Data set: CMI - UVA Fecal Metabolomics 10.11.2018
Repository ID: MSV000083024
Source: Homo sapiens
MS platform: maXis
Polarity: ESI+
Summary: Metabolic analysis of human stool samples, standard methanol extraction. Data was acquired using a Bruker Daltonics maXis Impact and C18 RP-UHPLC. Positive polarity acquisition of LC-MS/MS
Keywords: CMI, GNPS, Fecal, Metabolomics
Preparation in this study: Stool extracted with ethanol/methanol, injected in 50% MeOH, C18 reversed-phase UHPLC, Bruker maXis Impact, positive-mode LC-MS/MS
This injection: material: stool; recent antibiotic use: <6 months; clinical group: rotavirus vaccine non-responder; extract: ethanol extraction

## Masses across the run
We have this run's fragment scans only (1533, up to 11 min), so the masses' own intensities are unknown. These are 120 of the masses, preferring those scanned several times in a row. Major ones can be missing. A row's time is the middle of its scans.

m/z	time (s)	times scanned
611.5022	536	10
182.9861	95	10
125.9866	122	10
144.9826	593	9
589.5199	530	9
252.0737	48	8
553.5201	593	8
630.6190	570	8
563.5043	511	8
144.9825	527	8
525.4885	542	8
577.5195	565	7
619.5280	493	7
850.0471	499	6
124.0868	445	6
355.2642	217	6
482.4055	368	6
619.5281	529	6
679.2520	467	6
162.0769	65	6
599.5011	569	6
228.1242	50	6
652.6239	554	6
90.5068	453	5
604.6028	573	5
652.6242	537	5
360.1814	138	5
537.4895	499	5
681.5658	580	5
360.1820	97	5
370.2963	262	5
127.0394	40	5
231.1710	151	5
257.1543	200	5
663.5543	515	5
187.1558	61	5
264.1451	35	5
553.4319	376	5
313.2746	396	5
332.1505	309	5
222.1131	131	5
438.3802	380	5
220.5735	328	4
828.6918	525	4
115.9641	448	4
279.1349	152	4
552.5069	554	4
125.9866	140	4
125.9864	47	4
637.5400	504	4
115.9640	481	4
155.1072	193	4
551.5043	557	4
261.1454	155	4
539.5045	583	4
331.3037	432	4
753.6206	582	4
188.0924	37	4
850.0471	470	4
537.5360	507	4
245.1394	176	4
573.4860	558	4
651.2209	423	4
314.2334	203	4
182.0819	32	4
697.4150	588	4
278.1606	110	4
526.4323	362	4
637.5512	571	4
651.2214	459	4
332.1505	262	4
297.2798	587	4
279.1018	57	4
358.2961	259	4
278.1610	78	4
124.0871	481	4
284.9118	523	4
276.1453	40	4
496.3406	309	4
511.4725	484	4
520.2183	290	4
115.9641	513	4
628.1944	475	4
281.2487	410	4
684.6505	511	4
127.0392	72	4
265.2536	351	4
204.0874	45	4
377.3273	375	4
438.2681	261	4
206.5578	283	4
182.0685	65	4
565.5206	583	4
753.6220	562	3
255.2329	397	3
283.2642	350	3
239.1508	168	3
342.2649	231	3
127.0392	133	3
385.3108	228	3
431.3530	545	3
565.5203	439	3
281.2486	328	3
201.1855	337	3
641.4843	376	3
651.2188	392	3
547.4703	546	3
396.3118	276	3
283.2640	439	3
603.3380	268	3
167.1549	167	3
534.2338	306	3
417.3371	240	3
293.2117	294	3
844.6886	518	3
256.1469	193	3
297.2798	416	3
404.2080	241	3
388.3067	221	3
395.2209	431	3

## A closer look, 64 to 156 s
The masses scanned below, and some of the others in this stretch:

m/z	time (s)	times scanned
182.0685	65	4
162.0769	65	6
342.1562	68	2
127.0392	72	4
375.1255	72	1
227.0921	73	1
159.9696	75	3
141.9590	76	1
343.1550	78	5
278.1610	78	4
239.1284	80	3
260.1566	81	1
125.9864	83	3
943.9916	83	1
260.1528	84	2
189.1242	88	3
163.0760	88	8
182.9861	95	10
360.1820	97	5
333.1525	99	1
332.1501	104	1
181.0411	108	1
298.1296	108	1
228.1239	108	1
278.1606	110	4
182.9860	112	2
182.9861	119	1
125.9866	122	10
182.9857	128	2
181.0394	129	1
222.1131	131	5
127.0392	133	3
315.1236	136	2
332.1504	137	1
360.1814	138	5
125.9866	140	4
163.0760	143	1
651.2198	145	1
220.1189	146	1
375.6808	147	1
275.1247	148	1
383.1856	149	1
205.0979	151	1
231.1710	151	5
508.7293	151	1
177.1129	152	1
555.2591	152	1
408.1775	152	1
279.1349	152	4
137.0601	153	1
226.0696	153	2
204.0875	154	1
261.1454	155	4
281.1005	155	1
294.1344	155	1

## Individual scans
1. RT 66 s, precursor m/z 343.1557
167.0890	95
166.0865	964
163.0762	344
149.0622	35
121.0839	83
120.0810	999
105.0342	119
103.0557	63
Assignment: Low-mass fragments fit 120.0810 C8H10N+. Possible markers: 120.0810 (phenylalanine immonium). Formula: undetermined. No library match.

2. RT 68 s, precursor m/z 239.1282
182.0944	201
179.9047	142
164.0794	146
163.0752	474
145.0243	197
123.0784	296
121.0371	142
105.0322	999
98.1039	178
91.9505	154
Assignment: Ion formula C13H19O4+; adduct and structure open. A better scan would help confirm this.

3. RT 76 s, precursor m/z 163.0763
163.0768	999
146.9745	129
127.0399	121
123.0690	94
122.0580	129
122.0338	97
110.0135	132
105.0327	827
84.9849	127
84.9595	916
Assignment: Ion formula C10H11O2+; adduct and structure open. A better scan would help confirm this.

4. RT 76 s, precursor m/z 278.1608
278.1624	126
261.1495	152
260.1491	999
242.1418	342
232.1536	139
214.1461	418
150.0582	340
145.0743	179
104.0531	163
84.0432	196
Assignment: C12H24NO6+; most likely C12H23NO6 as [M+H]+. No structure assigned.

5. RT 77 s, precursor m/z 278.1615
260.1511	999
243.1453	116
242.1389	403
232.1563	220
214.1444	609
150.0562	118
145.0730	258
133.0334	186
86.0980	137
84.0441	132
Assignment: Ion formula probably C12H24NO6+. A better scan would help confirm this.

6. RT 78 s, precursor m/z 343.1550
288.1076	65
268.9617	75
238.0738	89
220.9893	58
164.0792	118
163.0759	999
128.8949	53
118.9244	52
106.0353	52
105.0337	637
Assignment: Tentatively Di(propylene glycol) dibenzoate, CC(COCC(C)OC(=O)c1ccccc1)OC(=O)c1ccccc1 or a related isomer (C20H22O5, [M+H]+). A better scan would help confirm this.
Annotated peaks: 105.0337 = C7H5O+; 163.0759 = C10H11O2+
Ranked candidates for C20H22O5 [M+H]+: Di(propylene glycol) dibenzoate, CC(COCC(C)OC(=O)c1ccccc1)OC(=O)c1ccccc1 39%; 3-(2-benzoyloxypropoxy)propyl benzoate, CC(COCCCOC(=O)c1ccccc1)OC(=O)c1ccccc1 12%; 2-(2-benzoyloxypropoxy)propyl benzoate, CC(COC(=O)c1ccccc1)OCC(C)OC(=O)c1ccccc1 10%; 3-(3-benzoyloxypropoxy)propyl benzoate, O=C(OCCCOCCCOC(=O)c1ccccc1)c1ccccc1 8%; something else 31%

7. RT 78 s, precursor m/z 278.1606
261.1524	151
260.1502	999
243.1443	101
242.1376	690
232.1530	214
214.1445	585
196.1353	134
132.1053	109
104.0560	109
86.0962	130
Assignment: Ion formula probably C12H24NO6+. A better scan would help confirm this.
Annotated peaks: 86.0962 = C5H12N+; 214.1445 = C11H20NO3+; 260.1502 = C12H22NO5+

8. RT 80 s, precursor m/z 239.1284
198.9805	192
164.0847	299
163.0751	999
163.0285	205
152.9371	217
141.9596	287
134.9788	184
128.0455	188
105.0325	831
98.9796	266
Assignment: Ion formula probably C13H19O4+. Much of the strong signal is not assigned to this ion.

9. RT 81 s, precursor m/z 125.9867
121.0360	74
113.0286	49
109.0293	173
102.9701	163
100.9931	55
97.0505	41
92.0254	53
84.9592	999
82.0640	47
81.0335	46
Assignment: Reads as calcium adduct ion (CaC3H4NO2+).

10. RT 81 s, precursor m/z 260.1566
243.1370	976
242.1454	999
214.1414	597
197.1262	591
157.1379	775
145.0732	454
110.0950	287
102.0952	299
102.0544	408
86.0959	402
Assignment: Mass differences fit H2O to 242.1454. Low-mass fragments fit 86.0959 C5H12N+. Possible markers: 86.0959 (leucine or isoleucine immonium). Formula: undetermined. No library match.

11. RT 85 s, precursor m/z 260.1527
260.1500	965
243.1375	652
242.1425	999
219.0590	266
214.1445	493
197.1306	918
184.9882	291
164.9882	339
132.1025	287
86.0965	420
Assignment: Mass differences fit H2O to 242.1425. Low-mass fragments fit 86.0965 C5H12N+. Possible markers: 86.0965 (leucine or isoleucine immonium). Formula: undetermined. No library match.

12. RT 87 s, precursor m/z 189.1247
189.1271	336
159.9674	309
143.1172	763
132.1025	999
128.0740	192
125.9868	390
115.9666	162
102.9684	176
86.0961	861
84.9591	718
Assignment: C8H17N2O3+; most likely C8H16N2O3 as [M+H]+. No structure assigned.

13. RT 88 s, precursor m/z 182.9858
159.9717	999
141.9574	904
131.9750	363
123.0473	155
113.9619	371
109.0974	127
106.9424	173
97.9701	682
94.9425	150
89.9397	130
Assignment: Reads as inorganic or metal-containing ion.

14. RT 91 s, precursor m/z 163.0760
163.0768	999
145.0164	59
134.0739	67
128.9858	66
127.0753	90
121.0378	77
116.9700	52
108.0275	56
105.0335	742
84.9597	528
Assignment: C10H11O2+; most likely C10H10O2 as [M+H]+. No structure assigned.
Annotated peaks: 105.0335 = C7H5O+; 163.0768 = C10H11O2+ (precursor)
Ranked candidates for C10H10O2 [M+H]+: Benzoylacetone, CC(=O)CC(=O)c1ccccc1 13%; Allyl benzoate, C=CCOC(=O)c1ccccc1 9%; deca-1,9-dien-4,6-diyne-3,8-diol, C=CC(O)C#CC#CC(O)C=C 4%; something else 74%

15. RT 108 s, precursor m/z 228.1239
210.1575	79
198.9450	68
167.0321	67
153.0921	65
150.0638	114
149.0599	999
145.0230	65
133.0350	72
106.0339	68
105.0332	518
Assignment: Ion formula C11H18NO4+; adduct and structure open.
Annotated peaks: 105.0332 = C7H5O+; 149.0599 = C9H9O2+; 153.0921 = C9H13O2+

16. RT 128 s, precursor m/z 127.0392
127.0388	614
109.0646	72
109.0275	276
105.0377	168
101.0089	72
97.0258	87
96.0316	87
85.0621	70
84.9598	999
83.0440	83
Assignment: Ion formula probably C6H7O3+. Much of the strong signal is not assigned to this ion.

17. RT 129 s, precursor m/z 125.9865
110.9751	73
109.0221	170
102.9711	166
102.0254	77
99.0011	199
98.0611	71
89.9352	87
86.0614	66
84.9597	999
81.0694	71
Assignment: Reads as inorganic or metal-containing ion. A better scan would help confirm this.

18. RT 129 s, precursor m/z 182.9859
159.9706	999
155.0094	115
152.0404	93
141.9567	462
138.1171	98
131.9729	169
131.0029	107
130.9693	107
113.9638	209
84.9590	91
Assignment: Reads as inorganic or metal-containing ion.

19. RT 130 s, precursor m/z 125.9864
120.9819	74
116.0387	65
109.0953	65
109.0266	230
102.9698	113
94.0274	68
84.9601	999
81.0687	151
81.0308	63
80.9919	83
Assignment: Reads as calcium adduct ion (CaC3H4NO2+).

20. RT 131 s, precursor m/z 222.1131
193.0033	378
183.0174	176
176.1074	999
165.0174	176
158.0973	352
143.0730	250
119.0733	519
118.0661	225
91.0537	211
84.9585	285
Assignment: C12H16NO3+; most likely C12H15NO3 as [M+H]+. No structure assigned.
Annotated peaks: 91.0537 = C7H7+; 118.0661 = C8H8N+; 119.0733 = C8H9N+•; 143.0730 = C10H9N+•; 158.0973 = C11H12N+; 176.1074 = C11H14NO+

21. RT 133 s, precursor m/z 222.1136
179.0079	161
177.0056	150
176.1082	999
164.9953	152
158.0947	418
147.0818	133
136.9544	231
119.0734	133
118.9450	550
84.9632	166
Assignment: C12H16NO3+; most likely C12H15NO3 as [M+H]+. No structure assigned. Much of the strong signal is not assigned to this ion.

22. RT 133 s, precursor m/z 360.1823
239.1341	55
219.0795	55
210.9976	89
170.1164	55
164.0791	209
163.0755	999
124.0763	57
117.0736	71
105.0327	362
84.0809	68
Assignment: Ion formula C20H26NO5+; adduct and structure open. A better scan would help confirm this.
Annotated peaks: 84.0809 = C5H10N+; 105.0327 = C7H5O+; 124.0763 = C7H10NO+; 163.0755 = C10H11O2+

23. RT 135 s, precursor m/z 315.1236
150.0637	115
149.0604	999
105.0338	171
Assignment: [M+H]+ of C18H18O5, probably Diethylene glycol dibenzoate, O=C(OCCOCCOC(=O)c1ccccc1)c1ccccc1.
Annotated peaks: 105.0338 = C7H5O+ benzoyl; 149.0604 = C9H9O2+
Ranked candidates for C18H18O5 [M+H]+: Diethylene glycol dibenzoate, O=C(OCCOCCOC(=O)c1ccccc1)c1ccccc1 84%; something else 16%

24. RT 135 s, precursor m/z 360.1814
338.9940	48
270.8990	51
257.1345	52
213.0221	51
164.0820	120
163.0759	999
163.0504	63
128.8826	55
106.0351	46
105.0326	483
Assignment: Ion formula C20H26NO5+; adduct and structure open. A better scan would help confirm this.
Annotated peaks: 163.0759 = C10H11O2+

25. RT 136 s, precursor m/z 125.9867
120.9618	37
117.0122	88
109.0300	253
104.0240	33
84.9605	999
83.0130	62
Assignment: Reads as inorganic or metal-containing ion.

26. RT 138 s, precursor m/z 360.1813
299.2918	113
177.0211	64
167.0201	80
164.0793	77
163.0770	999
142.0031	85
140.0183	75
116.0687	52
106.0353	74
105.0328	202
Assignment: Ion formula C20H26NO5+; adduct and structure open. A better scan would help confirm this. Much of the strong signal is not assigned to this ion.

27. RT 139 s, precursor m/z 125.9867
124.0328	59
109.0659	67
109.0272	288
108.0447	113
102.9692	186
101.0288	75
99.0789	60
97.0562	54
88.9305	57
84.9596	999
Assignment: Reads as calcium adduct ion (CaC3H4NO2+).

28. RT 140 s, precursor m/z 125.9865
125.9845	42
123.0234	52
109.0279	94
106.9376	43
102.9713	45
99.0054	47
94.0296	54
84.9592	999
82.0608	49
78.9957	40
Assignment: Reads as inorganic or metal-containing ion. A better scan would help confirm this.

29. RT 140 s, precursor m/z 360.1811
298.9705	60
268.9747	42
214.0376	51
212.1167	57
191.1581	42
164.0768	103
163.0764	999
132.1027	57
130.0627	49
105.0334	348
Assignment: Ion formula C20H26NO5+; adduct and structure open. A better scan would help confirm this.
Annotated peaks: 105.0334 = C7H5O+; 132.1027 = C6H14NO2+; 163.0764 = C10H11O2+

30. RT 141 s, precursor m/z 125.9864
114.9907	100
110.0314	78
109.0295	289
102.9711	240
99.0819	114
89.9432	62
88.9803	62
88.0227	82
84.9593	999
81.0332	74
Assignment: Reads as inorganic or metal-containing ion.

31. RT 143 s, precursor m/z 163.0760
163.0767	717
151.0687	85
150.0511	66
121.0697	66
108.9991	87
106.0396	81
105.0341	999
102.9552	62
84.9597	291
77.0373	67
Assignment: C10H11O2+; most likely C10H10O2 as [M+H]+. No structure assigned.
Annotated peaks: 105.0341 = C7H5O+; 163.0767 = C10H11O2+ (precursor)
Ranked candidates for C10H10O2 [M+H]+: Benzoylacetone, CC(=O)CC(=O)c1ccccc1 22%; 6-(furan-2-yl)hex-5-yn-2-one, CC(=O)CCC#Cc1ccco1 21%; 1-(7-methoxycyclohepta-1,3,4,6-tetraen-1-yl)ethanone, COC1=CC=C=CC=C1C(C)=O 18%; something else 39%

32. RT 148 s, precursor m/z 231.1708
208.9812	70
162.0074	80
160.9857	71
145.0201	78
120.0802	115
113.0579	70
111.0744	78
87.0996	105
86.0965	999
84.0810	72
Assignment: C11H23N2O3+; most likely C11H22N2O3 as [M+H]+. No structure assigned.
Annotated peaks: 84.0810 = C5H10N+; 86.0965 = C5H12N+; 120.0802 = C8H10N+

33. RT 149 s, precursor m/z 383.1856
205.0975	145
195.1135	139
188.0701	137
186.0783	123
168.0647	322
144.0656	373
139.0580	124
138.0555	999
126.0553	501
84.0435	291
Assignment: Low-mass fragments fit 144.0656 C6H10NO3+, 138.0555 C7H8NO2+, 126.0553 C6H8NO2+. Formula: undetermined. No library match.

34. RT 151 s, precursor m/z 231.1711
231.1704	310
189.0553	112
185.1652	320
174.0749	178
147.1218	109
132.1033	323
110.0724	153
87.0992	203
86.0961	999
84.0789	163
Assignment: C11H23N2O3+; most likely C11H22N2O3 as [M+H]+. No structure assigned.
Annotated peaks: 86.0961 = C5H12N+; 185.1652 = C10H21N2O+; 231.1704 = C11H23N2O3+ (precursor)

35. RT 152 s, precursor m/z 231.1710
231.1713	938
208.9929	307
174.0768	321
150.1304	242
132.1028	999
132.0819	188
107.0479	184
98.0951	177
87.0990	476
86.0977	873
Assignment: Ion formula probably C11H23N2O3+.

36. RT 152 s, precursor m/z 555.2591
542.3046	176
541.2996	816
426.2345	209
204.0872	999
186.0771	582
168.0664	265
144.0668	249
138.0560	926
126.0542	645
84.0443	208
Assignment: Low-mass fragments fit 168.0664 C8H10NO3+, 84.0443 C4H6NO+. Possible markers: 84.0443 (glutamate or glutamine fragment). Formula: undetermined. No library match.

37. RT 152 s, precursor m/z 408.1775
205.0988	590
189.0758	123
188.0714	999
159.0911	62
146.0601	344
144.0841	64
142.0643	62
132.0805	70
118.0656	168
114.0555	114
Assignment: Mass differences fit C8H13NO5 to 205.0988. Low-mass fragments fit 132.0805 C9H10N+, 118.0656 C8H8N+, 114.0555 C5H8NO2+. Formula: undetermined. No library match.

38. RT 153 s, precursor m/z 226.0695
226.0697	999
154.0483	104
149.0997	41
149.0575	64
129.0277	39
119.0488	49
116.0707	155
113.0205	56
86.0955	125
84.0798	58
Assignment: Low-mass fragments fit 116.0707 C5H10NO2+. Formula: undetermined. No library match.

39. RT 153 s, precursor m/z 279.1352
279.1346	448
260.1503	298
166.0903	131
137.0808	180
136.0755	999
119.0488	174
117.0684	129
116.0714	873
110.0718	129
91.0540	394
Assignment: [M+H]+ of C14H18N2O4; probably tyrosyl-proline, NC(Cc1ccc(O)cc1)C(=O)N1CCCC1C(=O)O or a near isomer. Class: Carboxylic acids and derivatives.
Annotated peaks: 91.0540 = C7H7+; 116.0714 = C5H10NO2+; 119.0488 = C8H7O+; 136.0755 = C8H10NO+; 279.1346 = C14H19N2O4+ (precursor)
Ranked candidates for C14H18N2O4 [M+H]+: tyrosyl-proline, NC(Cc1ccc(O)cc1)C(=O)N1CCCC1C(=O)O 45%; something else 55%

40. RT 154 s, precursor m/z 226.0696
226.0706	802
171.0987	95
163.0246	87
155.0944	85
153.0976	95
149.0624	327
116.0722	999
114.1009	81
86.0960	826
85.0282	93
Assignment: Low-mass fragments fit 86.0960 C5H12N+, 85.0282 C4H5O2+. Possible markers: 86.0960 (leucine or isoleucine immonium). Formula: undetermined. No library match.

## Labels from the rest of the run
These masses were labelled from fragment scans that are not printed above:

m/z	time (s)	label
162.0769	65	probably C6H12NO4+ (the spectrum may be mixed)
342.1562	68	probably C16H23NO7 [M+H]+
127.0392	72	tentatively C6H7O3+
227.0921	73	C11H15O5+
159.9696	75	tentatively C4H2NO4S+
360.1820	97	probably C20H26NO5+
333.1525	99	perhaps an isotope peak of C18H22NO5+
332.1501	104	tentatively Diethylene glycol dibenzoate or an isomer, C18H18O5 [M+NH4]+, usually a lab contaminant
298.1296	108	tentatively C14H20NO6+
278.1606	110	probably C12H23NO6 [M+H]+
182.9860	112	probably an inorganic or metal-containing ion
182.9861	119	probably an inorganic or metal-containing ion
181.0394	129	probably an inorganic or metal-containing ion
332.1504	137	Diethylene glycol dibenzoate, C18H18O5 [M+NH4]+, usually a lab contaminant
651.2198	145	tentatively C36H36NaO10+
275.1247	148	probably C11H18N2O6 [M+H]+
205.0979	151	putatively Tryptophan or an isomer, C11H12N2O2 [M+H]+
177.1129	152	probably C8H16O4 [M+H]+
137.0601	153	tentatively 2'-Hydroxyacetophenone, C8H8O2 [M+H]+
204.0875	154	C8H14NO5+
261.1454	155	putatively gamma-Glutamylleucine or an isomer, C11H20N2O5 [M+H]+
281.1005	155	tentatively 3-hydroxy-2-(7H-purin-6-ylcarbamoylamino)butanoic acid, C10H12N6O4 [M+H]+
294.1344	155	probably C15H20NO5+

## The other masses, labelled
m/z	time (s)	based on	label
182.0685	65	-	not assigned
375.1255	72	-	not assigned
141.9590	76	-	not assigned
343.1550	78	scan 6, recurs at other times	tentatively Di(propylene glycol) dibenzoate or an isomer, C20H22O5 [M+H]+, usually a lab contaminant (perhaps background, or a peak's tail)
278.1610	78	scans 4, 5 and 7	probably C12H23NO6 [M+H]+
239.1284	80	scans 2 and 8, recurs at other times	probably C13H19O4+ (perhaps background, or a peak's tail)
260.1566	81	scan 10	not assigned
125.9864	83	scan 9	probably a calcium adduct ion
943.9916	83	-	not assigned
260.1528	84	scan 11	not assigned
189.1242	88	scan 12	probably C8H16N2O3 [M+H]+
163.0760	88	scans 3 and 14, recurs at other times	probably C10H10O2 [M+H]+ (perhaps background, or a peak's tail)
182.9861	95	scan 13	probably an inorganic or metal-containing ion
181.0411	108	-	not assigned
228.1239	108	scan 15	C11H18NO4+
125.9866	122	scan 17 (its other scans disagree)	probably an inorganic or metal-containing ion
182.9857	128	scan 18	probably an inorganic or metal-containing ion
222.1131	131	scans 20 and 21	probably C12H15NO3 [M+H]+
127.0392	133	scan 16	tentatively C6H7O3+ (the spectrum may be mixed)
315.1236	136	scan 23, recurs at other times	likely Diethylene glycol dibenzoate, C18H18O5 [M+H]+, usually a lab contaminant (perhaps background, or a peak's tail)
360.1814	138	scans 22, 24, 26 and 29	probably C20H26NO5+
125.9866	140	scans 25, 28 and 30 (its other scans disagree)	probably an inorganic or metal-containing ion
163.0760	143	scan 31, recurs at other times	probably C10H10O2 [M+H]+ (perhaps background, or a peak's tail)
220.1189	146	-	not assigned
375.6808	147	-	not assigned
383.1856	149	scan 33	not assigned
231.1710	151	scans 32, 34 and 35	probably C11H22N2O3 [M+H]+
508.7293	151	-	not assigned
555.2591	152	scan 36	not assigned
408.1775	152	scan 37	not assigned
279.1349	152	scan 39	likely tyrosyl-proline or an isomer, C14H18N2O4 [M+H]+
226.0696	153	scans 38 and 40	not assigned